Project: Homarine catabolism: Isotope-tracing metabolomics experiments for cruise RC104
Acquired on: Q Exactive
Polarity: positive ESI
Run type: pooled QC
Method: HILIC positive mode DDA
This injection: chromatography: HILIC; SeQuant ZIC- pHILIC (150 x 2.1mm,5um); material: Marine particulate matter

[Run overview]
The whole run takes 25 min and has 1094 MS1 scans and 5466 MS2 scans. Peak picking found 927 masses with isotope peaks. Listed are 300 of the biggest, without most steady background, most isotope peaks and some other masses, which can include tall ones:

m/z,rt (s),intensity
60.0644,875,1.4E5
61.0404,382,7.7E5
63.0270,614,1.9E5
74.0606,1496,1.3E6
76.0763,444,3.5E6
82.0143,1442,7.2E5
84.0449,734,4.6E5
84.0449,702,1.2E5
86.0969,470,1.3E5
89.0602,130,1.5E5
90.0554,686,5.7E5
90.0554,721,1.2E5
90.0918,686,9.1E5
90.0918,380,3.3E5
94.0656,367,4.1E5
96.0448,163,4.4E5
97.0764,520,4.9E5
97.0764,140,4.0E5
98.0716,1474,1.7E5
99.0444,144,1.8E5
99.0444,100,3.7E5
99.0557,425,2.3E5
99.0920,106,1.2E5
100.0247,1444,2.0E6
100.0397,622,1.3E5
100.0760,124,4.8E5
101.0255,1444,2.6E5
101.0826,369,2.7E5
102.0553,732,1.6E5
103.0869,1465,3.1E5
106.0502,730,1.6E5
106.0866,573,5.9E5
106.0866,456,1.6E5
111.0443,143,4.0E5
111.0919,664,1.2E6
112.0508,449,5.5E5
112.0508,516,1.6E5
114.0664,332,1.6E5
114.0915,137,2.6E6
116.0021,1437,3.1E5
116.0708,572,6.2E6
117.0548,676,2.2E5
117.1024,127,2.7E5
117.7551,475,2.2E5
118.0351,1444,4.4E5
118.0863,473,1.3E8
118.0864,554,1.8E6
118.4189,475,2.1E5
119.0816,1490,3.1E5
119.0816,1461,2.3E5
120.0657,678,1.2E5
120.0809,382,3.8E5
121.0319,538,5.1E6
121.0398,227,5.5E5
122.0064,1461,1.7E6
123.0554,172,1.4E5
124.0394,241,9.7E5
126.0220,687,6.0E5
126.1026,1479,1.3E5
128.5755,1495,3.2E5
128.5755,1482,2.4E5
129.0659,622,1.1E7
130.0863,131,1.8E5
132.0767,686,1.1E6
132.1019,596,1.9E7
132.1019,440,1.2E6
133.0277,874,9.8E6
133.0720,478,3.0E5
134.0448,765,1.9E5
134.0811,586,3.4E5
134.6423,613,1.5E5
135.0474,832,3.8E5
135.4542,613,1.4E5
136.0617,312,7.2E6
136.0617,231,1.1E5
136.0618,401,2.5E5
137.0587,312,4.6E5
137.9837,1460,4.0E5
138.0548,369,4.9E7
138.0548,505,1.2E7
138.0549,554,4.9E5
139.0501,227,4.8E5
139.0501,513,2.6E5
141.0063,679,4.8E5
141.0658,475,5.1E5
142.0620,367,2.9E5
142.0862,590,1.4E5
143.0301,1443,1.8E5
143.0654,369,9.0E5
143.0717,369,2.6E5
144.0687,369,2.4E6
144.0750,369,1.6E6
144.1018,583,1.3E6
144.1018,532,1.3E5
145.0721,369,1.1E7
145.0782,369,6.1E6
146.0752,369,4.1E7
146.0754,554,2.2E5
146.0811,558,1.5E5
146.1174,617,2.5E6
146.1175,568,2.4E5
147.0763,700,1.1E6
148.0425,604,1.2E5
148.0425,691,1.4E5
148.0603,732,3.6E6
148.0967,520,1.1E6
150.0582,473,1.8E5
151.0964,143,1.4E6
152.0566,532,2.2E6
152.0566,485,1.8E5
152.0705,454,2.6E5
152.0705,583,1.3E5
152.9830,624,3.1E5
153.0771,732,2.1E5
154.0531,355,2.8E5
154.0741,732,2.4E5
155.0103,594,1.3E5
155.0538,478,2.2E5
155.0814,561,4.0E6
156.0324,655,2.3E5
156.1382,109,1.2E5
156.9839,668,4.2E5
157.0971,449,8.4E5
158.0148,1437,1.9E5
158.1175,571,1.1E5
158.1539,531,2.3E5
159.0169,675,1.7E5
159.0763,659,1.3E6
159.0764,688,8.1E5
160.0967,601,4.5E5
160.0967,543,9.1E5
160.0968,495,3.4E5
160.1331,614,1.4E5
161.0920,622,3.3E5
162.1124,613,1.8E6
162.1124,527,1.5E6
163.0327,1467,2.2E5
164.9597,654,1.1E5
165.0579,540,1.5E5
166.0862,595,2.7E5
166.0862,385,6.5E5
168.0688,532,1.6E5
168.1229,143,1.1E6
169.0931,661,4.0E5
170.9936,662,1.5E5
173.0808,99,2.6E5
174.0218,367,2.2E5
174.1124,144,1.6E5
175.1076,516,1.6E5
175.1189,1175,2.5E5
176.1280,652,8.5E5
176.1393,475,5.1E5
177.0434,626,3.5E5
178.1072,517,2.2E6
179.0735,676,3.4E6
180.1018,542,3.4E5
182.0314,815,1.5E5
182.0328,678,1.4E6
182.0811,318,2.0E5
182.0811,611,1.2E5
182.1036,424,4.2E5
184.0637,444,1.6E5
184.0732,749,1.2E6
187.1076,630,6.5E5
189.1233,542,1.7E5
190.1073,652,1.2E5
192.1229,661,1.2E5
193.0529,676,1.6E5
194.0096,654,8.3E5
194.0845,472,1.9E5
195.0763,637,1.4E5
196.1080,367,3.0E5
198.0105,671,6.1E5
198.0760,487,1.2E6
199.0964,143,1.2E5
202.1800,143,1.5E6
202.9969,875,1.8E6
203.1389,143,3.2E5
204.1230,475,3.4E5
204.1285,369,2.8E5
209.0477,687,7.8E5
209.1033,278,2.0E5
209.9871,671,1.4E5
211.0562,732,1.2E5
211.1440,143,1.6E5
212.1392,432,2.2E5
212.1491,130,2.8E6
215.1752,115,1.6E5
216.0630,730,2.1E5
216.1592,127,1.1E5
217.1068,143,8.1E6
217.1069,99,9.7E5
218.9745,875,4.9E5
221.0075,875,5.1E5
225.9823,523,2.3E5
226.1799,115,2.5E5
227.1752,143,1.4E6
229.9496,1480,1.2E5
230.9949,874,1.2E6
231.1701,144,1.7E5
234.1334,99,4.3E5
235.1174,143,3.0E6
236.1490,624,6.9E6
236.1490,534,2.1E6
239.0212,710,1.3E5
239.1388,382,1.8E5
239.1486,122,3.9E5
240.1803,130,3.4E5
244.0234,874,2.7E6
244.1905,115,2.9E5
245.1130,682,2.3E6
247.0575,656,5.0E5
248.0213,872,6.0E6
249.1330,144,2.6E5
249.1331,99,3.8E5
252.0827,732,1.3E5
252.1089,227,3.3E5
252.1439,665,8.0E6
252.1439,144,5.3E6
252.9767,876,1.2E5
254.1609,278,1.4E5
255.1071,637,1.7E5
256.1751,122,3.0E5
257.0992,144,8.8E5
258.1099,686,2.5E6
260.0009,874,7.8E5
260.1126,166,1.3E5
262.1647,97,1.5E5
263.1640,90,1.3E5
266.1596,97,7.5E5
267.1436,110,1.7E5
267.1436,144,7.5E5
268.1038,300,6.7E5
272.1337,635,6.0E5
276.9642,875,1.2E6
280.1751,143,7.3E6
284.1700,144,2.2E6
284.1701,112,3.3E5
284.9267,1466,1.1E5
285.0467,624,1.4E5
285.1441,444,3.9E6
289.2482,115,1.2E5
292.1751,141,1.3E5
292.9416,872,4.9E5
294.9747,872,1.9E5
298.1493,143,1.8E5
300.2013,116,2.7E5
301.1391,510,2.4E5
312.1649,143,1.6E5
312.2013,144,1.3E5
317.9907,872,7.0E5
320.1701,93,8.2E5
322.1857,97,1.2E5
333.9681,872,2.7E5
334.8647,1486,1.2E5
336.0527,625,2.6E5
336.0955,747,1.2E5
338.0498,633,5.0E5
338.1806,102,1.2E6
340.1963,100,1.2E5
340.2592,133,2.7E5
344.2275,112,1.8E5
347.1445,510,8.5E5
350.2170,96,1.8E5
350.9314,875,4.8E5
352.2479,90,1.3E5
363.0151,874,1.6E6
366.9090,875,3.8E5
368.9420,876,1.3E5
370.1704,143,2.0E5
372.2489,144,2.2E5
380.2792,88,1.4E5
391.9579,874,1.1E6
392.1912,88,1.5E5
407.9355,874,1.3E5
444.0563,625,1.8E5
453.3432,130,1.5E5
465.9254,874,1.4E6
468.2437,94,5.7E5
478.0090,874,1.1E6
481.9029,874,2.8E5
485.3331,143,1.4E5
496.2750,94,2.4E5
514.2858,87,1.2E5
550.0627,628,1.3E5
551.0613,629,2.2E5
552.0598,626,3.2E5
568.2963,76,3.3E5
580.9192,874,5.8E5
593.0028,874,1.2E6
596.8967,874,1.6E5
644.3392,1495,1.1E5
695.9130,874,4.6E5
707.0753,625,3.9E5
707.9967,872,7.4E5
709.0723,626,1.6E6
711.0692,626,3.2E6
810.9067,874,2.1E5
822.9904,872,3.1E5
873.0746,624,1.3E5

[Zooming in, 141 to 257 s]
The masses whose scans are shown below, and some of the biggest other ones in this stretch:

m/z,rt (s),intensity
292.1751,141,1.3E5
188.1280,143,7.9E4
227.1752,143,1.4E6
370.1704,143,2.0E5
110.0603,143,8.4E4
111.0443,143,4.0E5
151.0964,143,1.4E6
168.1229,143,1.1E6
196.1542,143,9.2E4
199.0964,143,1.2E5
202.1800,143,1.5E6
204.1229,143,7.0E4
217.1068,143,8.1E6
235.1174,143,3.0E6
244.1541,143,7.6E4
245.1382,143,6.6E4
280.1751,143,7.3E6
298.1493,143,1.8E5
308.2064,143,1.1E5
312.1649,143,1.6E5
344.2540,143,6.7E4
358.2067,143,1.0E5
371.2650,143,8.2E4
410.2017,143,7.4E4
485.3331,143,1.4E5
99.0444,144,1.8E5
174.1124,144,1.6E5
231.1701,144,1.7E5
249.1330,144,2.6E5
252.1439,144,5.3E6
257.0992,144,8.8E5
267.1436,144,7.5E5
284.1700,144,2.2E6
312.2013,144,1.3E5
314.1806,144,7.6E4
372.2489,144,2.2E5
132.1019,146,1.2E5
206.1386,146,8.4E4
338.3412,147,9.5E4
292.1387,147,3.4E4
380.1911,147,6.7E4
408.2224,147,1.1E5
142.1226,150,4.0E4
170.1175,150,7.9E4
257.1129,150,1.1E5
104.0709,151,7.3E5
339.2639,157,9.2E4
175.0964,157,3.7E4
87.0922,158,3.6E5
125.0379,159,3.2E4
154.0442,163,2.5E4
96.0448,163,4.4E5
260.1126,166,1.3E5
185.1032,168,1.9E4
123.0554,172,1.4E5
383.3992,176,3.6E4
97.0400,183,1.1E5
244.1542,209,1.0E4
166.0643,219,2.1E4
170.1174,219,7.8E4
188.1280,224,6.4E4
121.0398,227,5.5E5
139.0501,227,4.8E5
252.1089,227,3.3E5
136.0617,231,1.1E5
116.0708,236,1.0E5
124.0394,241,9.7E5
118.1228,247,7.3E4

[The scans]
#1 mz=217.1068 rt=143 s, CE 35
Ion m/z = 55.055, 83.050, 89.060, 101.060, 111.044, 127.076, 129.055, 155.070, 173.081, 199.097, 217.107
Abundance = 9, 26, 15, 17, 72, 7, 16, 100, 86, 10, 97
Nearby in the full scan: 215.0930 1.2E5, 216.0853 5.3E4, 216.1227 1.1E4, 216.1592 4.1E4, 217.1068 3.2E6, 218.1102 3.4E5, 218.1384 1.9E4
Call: [M+H]+ of C10H16O5; best candidate, uncertain: Lactone G (AA-DEG), O=C1CCCCC(=O)OCCOCCO1. (p = 0.62).
Assigned peaks: 217.107 = precursor; 199.097 = C10H15O4+ loss of H2O; 173.081 = C8H13O4+ loss of C2H4O; 155.070 = C8H11O3+ loss of C2H6O2; 129.055 = C6H9O3+ loss of C4H8O2; 127.076 = C7H11O2+ loss of C3H6O3; 111.044 = C6H7O2+; 101.060 = C5H9O2+; 89.060 = C4H9O2+; 83.050 = C5H7O+; 55.055 = C4H7+
Possible structures for C10H16O5 [M+H]+ (probability): Lactone G (AA-DEG), O=C1CCCCC(=O)OCCOCCO1: 0.62; something else: 0.38

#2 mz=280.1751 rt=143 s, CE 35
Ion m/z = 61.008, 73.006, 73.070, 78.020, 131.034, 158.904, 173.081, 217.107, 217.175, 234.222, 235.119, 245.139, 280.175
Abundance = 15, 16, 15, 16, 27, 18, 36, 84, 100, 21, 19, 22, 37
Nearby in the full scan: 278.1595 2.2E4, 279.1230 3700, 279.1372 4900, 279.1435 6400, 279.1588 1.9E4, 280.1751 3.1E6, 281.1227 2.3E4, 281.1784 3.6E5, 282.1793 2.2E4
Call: Best ion formula, uncertain: C12H26NO6+. A better scan would help confirm this.

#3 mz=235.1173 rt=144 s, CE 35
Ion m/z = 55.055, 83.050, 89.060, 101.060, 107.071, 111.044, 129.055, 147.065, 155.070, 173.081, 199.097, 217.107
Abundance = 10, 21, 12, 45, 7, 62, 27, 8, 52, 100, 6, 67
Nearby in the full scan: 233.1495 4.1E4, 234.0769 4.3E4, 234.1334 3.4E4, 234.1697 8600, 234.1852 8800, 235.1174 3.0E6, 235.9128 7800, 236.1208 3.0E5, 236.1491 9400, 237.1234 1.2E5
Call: Ion formula C10H19O6+; adduct and structure open. (p = 1.00).
Assigned peaks: 217.107 = C10H17O5+ loss of H2O; 199.097 = C10H15O4+ loss of 2 H2O; 173.081 = C8H13O4+ loss of C2H6O2; 155.070 = C8H11O3+; 147.065 = C6H11O4+ loss of C4H8O2; 129.055 = C6H9O3+; 111.044 = C6H7O2+; 107.071 = C4H11O3+; 101.060 = C5H9O2+; 89.060 = C4H9O2+; 83.050 = C5H7O+; 55.055 = C4H7+

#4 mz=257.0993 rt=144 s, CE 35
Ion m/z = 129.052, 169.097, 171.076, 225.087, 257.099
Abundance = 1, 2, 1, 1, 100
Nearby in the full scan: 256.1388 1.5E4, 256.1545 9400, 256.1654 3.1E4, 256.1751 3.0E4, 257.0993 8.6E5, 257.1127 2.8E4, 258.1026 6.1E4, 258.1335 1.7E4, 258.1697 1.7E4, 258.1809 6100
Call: Appears at about the same time as scan 3, and the two masses fit one molecule, C10H18O6, as [M+H]+ there and [M+Na]+ here. So this ion is probably C10H18NaO6+.

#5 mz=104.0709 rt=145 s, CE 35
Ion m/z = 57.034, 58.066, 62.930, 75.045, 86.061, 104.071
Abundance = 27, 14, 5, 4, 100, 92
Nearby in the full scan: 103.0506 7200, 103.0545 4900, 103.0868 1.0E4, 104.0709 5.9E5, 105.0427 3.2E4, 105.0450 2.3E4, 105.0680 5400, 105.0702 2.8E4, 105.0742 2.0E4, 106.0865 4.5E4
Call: Likely 3-aminoisobutanoic acid, CC(CN)C(=O)O (C4H9NO2, [M+H]+). (p = 0.80).
Assigned peaks: 104.071 = precursor; 86.061 = C4H8NO+ loss of H2O; 75.045 = C3H7O2+ loss of CH3N; 58.066 = C3H8N+ loss of CH2O2; 57.034 = C3H5O+ loss of CH5NO
Possible structures for C4H9NO2 [M+H]+ (probability): 3-aminoisobutanoic acid, CC(CN)C(=O)O: 0.80; something else: 0.20

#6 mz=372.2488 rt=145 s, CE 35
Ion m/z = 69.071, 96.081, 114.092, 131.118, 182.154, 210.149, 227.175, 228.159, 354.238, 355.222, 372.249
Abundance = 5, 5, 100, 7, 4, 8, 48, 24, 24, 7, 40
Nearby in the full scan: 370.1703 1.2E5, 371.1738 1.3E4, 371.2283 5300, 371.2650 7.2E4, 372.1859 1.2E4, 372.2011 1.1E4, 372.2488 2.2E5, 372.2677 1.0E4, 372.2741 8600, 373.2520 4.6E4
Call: C18H34N3O5+; most likely C18H33N3O5 as [M+H]+. No structure assigned. (p = 0.80).
Assigned peaks: 372.249 = precursor; 228.159 = C12H22NO3+; 227.175 = C12H23N2O2+; 210.149 = C12H20NO2+; 182.154 = C11H20NO+; 131.118 = C6H15N2O+; 114.092 = C6H12NO+; 96.081 = C6H10N+; 69.071 = C5H9+
Possible structures for C18H33N3O5 [M+H]+ (probability): NC(=O)CCCCCNC(=O)CCCCCNC(=O)CCCCC(=O)O (in silico): 0.12; CC(=O)CCC(NC(=O)CCCCCNC(=O)CCCCCN)C(=O)O (in silico): 0.03; something else: 0.85

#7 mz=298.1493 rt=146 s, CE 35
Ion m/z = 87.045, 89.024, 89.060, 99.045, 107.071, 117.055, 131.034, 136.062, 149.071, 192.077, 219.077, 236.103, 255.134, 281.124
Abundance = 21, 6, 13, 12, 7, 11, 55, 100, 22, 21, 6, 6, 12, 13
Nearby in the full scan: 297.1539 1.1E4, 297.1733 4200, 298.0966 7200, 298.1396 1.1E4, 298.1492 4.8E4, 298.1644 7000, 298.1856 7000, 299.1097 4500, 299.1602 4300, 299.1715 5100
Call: Best ion formula, uncertain: C11H24NO8+. The call may need more than this one scan.

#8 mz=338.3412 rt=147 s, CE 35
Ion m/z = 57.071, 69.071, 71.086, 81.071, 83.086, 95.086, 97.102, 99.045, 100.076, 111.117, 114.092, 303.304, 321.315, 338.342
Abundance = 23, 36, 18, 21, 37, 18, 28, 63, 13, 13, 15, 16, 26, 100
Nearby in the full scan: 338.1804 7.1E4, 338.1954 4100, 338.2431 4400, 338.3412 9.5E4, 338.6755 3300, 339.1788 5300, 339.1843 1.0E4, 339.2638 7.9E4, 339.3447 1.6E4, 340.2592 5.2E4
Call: Ion formula C22H44NO+; adduct and structure open. (p = 1.00).
Assigned peaks: 338.342 = precursor; 114.092 = C6H12NO+; 111.117 = C8H15+; 100.076 = C5H10NO+; 97.102 = C7H13+; 95.086 = C7H11+; 83.086 = C6H11+; 81.071 = C6H9+; 71.086 = C5H11+; 69.071 = C5H9+; 57.071 = C4H9+

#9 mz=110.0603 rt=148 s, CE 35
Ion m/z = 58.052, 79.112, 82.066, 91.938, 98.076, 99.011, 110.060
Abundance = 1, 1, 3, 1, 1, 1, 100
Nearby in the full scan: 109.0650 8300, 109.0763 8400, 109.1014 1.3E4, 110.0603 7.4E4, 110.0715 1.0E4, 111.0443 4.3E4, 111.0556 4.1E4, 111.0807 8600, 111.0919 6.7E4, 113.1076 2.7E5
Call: Ion formula C6H8NO+; adduct and structure open. A better scan would help confirm this.

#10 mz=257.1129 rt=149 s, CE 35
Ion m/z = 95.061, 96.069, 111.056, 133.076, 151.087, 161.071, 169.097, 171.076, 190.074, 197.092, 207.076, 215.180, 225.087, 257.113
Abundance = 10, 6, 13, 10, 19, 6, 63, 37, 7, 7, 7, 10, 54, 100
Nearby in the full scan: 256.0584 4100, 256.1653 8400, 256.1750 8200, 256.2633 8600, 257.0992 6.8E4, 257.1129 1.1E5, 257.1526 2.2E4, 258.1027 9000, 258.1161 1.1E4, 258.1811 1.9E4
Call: Ion formula C11H17N2O5+; adduct and structure open. (p = 0.93).
Assigned peaks: 257.113 = precursor; 225.087 = C10H13N2O4+ loss of CH4O; 207.076 = C10H11N2O3+; 197.092 = C9H13N2O3+ loss of C2H4O2; 190.074 = C10H10N2O2+•; 171.076 = C7H11N2O3+ loss of C4H6O2; 169.097 = C8H13N2O2+ loss of C3H4O3; 161.071 = C9H9N2O+; 151.087 = C8H11N2O+; 133.076 = C8H9N2+; 111.056 = C5H7N2O+; 95.061 = C5H7N2+

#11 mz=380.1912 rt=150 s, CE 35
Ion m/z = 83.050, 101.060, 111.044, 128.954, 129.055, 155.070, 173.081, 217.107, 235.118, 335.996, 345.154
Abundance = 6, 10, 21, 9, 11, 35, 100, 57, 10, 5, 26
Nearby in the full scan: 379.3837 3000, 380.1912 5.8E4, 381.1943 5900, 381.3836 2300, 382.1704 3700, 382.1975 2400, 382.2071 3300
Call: [M+NH4]+ of C16H26O9; a weak lead is O=C(O)CCCCC(=O)OCCOCCOC(=O)CCCCC(=O)O or something close to it. (p = 0.53). Likely class: Carboxylic acids and derivatives.
Assigned peaks: 235.118 = C10H19O6+; 217.107 = C10H17O5+; 173.081 = C8H13O4+; 155.070 = C8H11O3+; 129.055 = C6H9O3+; 111.044 = C6H7O2+; 101.060 = C5H9O2+; 83.050 = C5H7O+
Possible structures for C16H26O9 [M+NH4]+ (probability): O=C(O)CCCCC(=O)OCCOCCOC(=O)CCCCC(=O)O: 0.46; something else: 0.54

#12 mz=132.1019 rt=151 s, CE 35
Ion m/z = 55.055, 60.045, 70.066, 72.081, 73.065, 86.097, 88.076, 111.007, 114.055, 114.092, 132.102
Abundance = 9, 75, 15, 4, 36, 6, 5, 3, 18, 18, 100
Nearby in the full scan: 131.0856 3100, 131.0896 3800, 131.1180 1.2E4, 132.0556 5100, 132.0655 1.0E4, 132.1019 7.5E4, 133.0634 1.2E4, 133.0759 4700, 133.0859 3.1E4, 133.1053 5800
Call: C6H14NO2+; most likely C6H13NO2 as [M+H]+. No structure assigned. (p = 0.89).
Assigned peaks: 132.102 = precursor; 114.092 = C6H12NO+ loss of H2O; 88.076 = C4H10NO+ loss of C2H4O; 86.097 = C5H12N+ loss of CH2O2; 73.065 = C4H9O+ loss of C2H5NO; 72.081 = C4H10N+ loss of C2H4O2; 70.066 = C4H8N+ loss of C2H6O2; 60.045 = C2H6NO+ loss of C4H8O; 55.055 = C4H7+ loss of C2H7NO2

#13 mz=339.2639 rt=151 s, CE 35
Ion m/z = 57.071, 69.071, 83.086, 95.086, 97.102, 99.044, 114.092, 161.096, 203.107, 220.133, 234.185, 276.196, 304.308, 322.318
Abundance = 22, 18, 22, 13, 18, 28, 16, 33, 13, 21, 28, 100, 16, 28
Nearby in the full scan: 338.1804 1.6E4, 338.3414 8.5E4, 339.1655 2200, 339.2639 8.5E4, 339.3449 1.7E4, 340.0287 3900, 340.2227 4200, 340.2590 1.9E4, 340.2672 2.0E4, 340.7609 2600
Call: Small ions: 161.096 C11H13O+, 114.092 C6H12NO+, 99.044 C5H7O2+, 97.102 C7H13+, 95.086 C7H11+, 83.086 C6H11+.

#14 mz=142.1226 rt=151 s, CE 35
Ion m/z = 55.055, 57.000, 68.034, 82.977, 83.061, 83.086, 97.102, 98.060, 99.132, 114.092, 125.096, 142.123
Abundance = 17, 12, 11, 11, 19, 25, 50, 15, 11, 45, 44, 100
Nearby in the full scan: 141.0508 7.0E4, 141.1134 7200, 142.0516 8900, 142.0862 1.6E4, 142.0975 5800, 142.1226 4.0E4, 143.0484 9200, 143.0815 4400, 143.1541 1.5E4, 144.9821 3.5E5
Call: Ion formula C8H16NO+; adduct and structure open. (p = 1.00).
Assigned peaks: 142.123 = precursor; 125.096 = C8H13O+ loss of NH3; 114.092 = C6H12NO+ loss of C2H4; 98.060 = C5H8NO+ loss of C3H8; 97.102 = C7H13+ loss of CH3NO; 83.086 = C6H11+ loss of C2H5NO; 55.055 = C4H7+ loss of C4H9NO
Possible structures for C8H17NO2 [M+H-H2O]+ (probability): Pregabalin, CC(C)CC(CN)CC(=O)O: 0.14; 3-aminooctanoic acid, CCCCCC(N)CC(=O)O: 0.03; something else: 0.83

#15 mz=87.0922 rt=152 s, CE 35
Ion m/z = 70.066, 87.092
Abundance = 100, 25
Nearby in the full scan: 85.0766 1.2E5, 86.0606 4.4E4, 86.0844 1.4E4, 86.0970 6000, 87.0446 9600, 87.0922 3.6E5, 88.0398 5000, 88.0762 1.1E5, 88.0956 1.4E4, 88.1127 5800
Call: C4H11N2+; most likely C4H10N2 as [M+H]+. No structure assigned. (p = 0.85).
Assigned peaks: 87.092 = precursor; 70.066 = C4H8N+ loss of NH3
Possible structures for C4H10N2 [M+H]+ (probability): 2-methylprop-1-ene-1,1-diamine, CC(C)=C(N)N: 0.11; 1-imino-2-methylpropan-2-amine, CC(C)(N)C=N: 0.04; but-3-ene-1,1-diamine, C=CCC(N)N: 0.04; 2-(methylideneamino)propan-2-amine, C=NC(C)(C)N: 0.04; pyrrolidin-3-amine, NC1CCNC1: 0.03; something else: 0.74

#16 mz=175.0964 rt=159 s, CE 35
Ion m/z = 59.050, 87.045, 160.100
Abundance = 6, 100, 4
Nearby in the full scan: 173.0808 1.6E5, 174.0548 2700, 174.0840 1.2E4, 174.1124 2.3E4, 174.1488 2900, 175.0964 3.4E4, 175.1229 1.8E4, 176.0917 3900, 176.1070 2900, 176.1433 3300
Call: C8H15O4+; most likely C8H14O4 as [M+H]+. No structure assigned. (p = 0.88).
Assigned peaks: 87.045 = C4H7O2+ loss of C4H8O2; 59.050 = C3H7O+

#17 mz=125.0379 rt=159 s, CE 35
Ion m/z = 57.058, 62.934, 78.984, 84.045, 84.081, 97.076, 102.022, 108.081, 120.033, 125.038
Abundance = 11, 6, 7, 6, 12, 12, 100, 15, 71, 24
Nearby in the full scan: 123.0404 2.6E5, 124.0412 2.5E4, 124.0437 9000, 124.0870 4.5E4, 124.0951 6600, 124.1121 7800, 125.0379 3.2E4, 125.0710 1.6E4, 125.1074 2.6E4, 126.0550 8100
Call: Not annotated. The spectrum may be mixed.

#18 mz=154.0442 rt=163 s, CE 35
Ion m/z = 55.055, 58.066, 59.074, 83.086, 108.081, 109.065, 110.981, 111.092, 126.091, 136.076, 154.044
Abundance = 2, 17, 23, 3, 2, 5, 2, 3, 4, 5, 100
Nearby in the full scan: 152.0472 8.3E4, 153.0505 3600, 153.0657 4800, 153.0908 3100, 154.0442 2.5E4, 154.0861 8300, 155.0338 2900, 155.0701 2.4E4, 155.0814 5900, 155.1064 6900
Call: Small ions: 109.065 C7H9O+.

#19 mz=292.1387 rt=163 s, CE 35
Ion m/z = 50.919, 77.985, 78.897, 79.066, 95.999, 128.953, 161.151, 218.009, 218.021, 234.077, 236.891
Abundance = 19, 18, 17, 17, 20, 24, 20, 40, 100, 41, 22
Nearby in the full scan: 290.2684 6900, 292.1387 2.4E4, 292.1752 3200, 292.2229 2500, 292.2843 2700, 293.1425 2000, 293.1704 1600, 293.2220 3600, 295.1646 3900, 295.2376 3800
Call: Best ion formula, uncertain: C12H22NO7+. A better scan would help confirm this. Much of the strong signal is not assigned to this ion.

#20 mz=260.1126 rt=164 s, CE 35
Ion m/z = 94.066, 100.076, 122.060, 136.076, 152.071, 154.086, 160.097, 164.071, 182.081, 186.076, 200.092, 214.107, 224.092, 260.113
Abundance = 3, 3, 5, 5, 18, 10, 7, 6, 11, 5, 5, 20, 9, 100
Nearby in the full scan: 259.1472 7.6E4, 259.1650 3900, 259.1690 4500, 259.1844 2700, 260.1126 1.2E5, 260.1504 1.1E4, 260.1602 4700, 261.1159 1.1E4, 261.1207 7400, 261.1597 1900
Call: C11H18NO6+; most likely C11H17NO6 as [M+H]+. No structure assigned. (p = 0.96).
Assigned peaks: 260.113 = precursor; 224.092 = C11H14NO4+ loss of 2 H2O; 214.107 = C10H16NO4+ loss of CH2O2; 200.092 = C9H14NO4+ loss of C2H4O2; 186.076 = C8H12NO4+ loss of C3H6O2; 182.081 = C9H12NO3+ loss of C2H6O3; 164.071 = C9H10NO2+; 160.097 = C7H14NO3+; 154.086 = C8H12NO2+; 152.071 = C8H10NO2+; 136.076 = C8H10NO+; 122.060 = C7H8NO+; 100.076 = C5H10NO+; 94.066 = C6H8N+

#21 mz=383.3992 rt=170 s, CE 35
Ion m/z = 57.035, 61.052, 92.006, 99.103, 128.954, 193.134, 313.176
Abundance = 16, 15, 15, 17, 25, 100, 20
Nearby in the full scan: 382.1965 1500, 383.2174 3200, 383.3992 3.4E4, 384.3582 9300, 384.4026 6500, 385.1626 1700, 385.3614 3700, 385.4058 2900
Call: Formula candidates: C24H51N2O+, score 0.48.

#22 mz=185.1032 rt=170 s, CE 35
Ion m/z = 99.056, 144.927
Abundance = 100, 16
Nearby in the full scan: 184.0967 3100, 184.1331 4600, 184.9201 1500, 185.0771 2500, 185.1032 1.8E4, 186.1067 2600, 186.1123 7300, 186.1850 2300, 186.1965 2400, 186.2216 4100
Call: Ion formula C7H13N4O2+; adduct and structure open. A better scan would help confirm this. (p = 0.95).
Assigned peaks: 99.056 = C4H7N2O+ loss of C3H6N2O

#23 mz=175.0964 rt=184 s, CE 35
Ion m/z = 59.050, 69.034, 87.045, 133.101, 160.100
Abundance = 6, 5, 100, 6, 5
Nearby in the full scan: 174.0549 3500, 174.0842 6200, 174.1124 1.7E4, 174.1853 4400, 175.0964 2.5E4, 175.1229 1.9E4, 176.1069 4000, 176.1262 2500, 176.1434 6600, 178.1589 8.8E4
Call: C8H15O4+; most likely C8H14O4 as [M+H]+. No structure assigned. (p = 0.88).
Assigned peaks: 87.045 = C4H7O2+ loss of C4H8O2; 69.034 = C4H5O+; 59.050 = C3H7O+

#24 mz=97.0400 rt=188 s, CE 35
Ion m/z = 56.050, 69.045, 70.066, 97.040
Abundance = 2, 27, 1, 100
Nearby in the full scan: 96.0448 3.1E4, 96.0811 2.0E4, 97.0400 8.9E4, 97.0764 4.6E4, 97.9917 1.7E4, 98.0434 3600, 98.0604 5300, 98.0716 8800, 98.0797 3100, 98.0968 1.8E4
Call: Mass differences fit CO to 69.045. Small ions: 69.045 C3H5N2+.

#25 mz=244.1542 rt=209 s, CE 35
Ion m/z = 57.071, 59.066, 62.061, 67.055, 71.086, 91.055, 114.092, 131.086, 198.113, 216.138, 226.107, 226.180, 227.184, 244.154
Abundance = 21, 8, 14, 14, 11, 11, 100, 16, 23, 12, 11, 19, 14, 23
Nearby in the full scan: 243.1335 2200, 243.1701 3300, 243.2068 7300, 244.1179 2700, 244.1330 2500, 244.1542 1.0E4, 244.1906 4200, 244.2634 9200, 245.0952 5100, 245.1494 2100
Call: Ion formula C12H22NO4+; adduct and structure open. (p = 1.00).
Assigned peaks: 244.154 = precursor; 198.113 = C10H16NO3+ loss of C2H6O; 131.086 = C10H11+; 114.092 = C6H12NO+; 91.055 = C7H7+; 71.086 = C5H11+; 67.055 = C5H7+; 62.061 = C2H8NO+; 57.071 = C4H9+

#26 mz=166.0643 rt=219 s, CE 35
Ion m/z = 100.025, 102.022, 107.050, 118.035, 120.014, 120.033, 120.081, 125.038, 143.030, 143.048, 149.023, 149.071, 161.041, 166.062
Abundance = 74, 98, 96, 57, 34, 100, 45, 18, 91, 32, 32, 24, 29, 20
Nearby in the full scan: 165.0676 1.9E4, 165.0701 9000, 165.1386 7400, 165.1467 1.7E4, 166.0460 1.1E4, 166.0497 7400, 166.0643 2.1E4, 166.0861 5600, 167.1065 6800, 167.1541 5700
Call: Small ions: 107.050 C7H7O+. The spectrum may be mixed.

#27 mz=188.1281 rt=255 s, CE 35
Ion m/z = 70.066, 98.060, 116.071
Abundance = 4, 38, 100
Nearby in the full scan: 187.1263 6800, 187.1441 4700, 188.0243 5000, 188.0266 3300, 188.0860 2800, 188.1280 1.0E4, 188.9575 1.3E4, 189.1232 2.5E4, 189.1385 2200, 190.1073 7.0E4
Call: Ion formula C9H18NO3+; adduct and structure open. (p = 0.98).
Assigned peaks: 116.071 = C5H10NO2+ loss of C4H8O; 98.060 = C5H8NO+ loss of C4H10O2; 70.066 = C4H8N+

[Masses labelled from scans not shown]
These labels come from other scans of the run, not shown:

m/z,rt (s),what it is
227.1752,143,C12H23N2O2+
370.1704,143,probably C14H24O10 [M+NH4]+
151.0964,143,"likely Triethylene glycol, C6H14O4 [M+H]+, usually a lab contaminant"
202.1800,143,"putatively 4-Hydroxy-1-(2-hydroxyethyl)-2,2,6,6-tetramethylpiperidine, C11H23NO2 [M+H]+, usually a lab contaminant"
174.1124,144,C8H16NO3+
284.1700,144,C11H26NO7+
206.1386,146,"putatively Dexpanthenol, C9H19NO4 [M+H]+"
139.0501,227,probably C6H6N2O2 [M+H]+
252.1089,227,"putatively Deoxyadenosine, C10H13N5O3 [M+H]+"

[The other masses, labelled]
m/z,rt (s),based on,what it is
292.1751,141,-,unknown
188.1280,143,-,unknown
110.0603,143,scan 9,probably C6H8NO+
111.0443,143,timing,"probably an in-source fragment of the molecule that gives 217.1068 (tentatively Lactone G (AA-DEG)), usually a lab contaminant"
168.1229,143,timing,"probably [M+NH4]+ of the molecule that gives 151.0964 (likely Triethylene glycol), usually a lab contaminant"
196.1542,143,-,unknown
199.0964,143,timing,"probably [M+H-H2O]+ of the molecule that gives 217.1068 (tentatively Lactone G (AA-DEG)), usually a lab contaminant"
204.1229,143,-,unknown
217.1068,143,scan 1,"tentatively Lactone G (AA-DEG), C10H16O5 [M+H]+, usually a lab contaminant"
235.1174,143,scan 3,"C10H19O6+, which with 257.0992 and 252.1439 fits [M+H]+ of C10H18O6"
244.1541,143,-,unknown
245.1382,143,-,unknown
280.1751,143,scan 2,tentatively C12H26NO6+
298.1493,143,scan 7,tentatively C11H24NO8+
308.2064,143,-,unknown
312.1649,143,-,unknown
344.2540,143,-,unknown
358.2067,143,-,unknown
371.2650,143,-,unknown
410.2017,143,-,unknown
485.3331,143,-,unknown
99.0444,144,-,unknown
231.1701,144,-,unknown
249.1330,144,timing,probably [M+H-H2O]+ of the molecule that gives 284.1700 (C11H22O7)
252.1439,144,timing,probably [M+NH4]+ of the molecule that gives 235.1174 (C10H18O6)
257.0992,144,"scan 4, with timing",probably [M+Na]+ of the molecule that gives 235.1174 (C10H18O6)
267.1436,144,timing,probably [M+H]+ of the molecule that gives 284.1700 (C11H22O7)
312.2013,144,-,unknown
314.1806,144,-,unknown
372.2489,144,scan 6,probably C18H33N3O5 [M+H]+
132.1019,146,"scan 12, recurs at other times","probably C6H13NO2 [M+H]+ (perhaps background, or a peak's tail)"
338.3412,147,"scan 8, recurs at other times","C22H44NO+ (perhaps background, or a peak's tail)"
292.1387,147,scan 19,tentatively C12H22NO7+ (the spectrum may be mixed)
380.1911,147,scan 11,"tentatively O=C(O)CCCCC(=O)OCCOCCOC(=O)CCCCC(=O)O or an isomer, C16H26O9 [M+NH4]+, usually a lab contaminant"
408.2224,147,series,"likely an ethoxylated polymer, one of a series 44.026 Da apart in neutral mass"
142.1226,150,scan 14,C8H16NO+
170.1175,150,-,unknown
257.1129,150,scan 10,C11H17N2O5+
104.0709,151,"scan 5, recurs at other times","likely 3-aminoisobutanoic acid, C4H9NO2 [M+H]+ (perhaps background, or a peak's tail)"
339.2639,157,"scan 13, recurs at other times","unknown (perhaps background, or a peak's tail)"
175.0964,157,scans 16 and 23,probably C8H14O4 [M+H]+
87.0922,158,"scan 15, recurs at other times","probably C4H10N2 [M+H]+ (perhaps background, or a peak's tail)"
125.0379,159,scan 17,unknown
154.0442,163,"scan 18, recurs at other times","unknown (perhaps background, or a peak's tail)"
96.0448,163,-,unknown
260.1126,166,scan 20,probably C11H17NO6 [M+H]+
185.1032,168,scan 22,probably C7H13N4O2+
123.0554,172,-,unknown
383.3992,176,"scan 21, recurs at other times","unknown (perhaps background, or a peak's tail)"
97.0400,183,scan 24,unknown
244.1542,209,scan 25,C12H22NO4+
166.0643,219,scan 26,unknown
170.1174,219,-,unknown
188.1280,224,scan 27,C9H18NO3+
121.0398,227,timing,probably [M+H-H2O]+ of the molecule that gives 139.0501 (C6H6N2O2)
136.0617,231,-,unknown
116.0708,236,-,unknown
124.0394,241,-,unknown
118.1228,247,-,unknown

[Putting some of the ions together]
- At 143 s, 2 masses probably come from one molecule, likely Triethylene glycol (C6H14O4), usually a lab contaminant: 151.0964 [M+H]+ and 168.1229 [M+NH4]+.
- At 143 s, 3 masses probably come from one molecule, tentatively Lactone G (AA-DEG) (C10H16O5), usually a lab contaminant: 217.1068 [M+H]+, 199.0964 [M+H-H2O]+ and 111.0443 fragment.
- At 143 s, 3 masses probably come from one molecule, C10H18O6: 235.1174 [M+H]+, 257.0992 [M+Na]+ and 252.1439 [M+NH4]+.
- At 144 s, 3 masses probably come from one molecule, C11H22O7: 284.1700 [M+NH4]+, 267.1436 [M+H]+ and 249.1330 [M+H-H2O]+.
- At 227 s, 2 masses probably come from one molecule, C6H6N2O2: 139.0501 [M+H]+ and 121.0398 [M+H-H2O]+.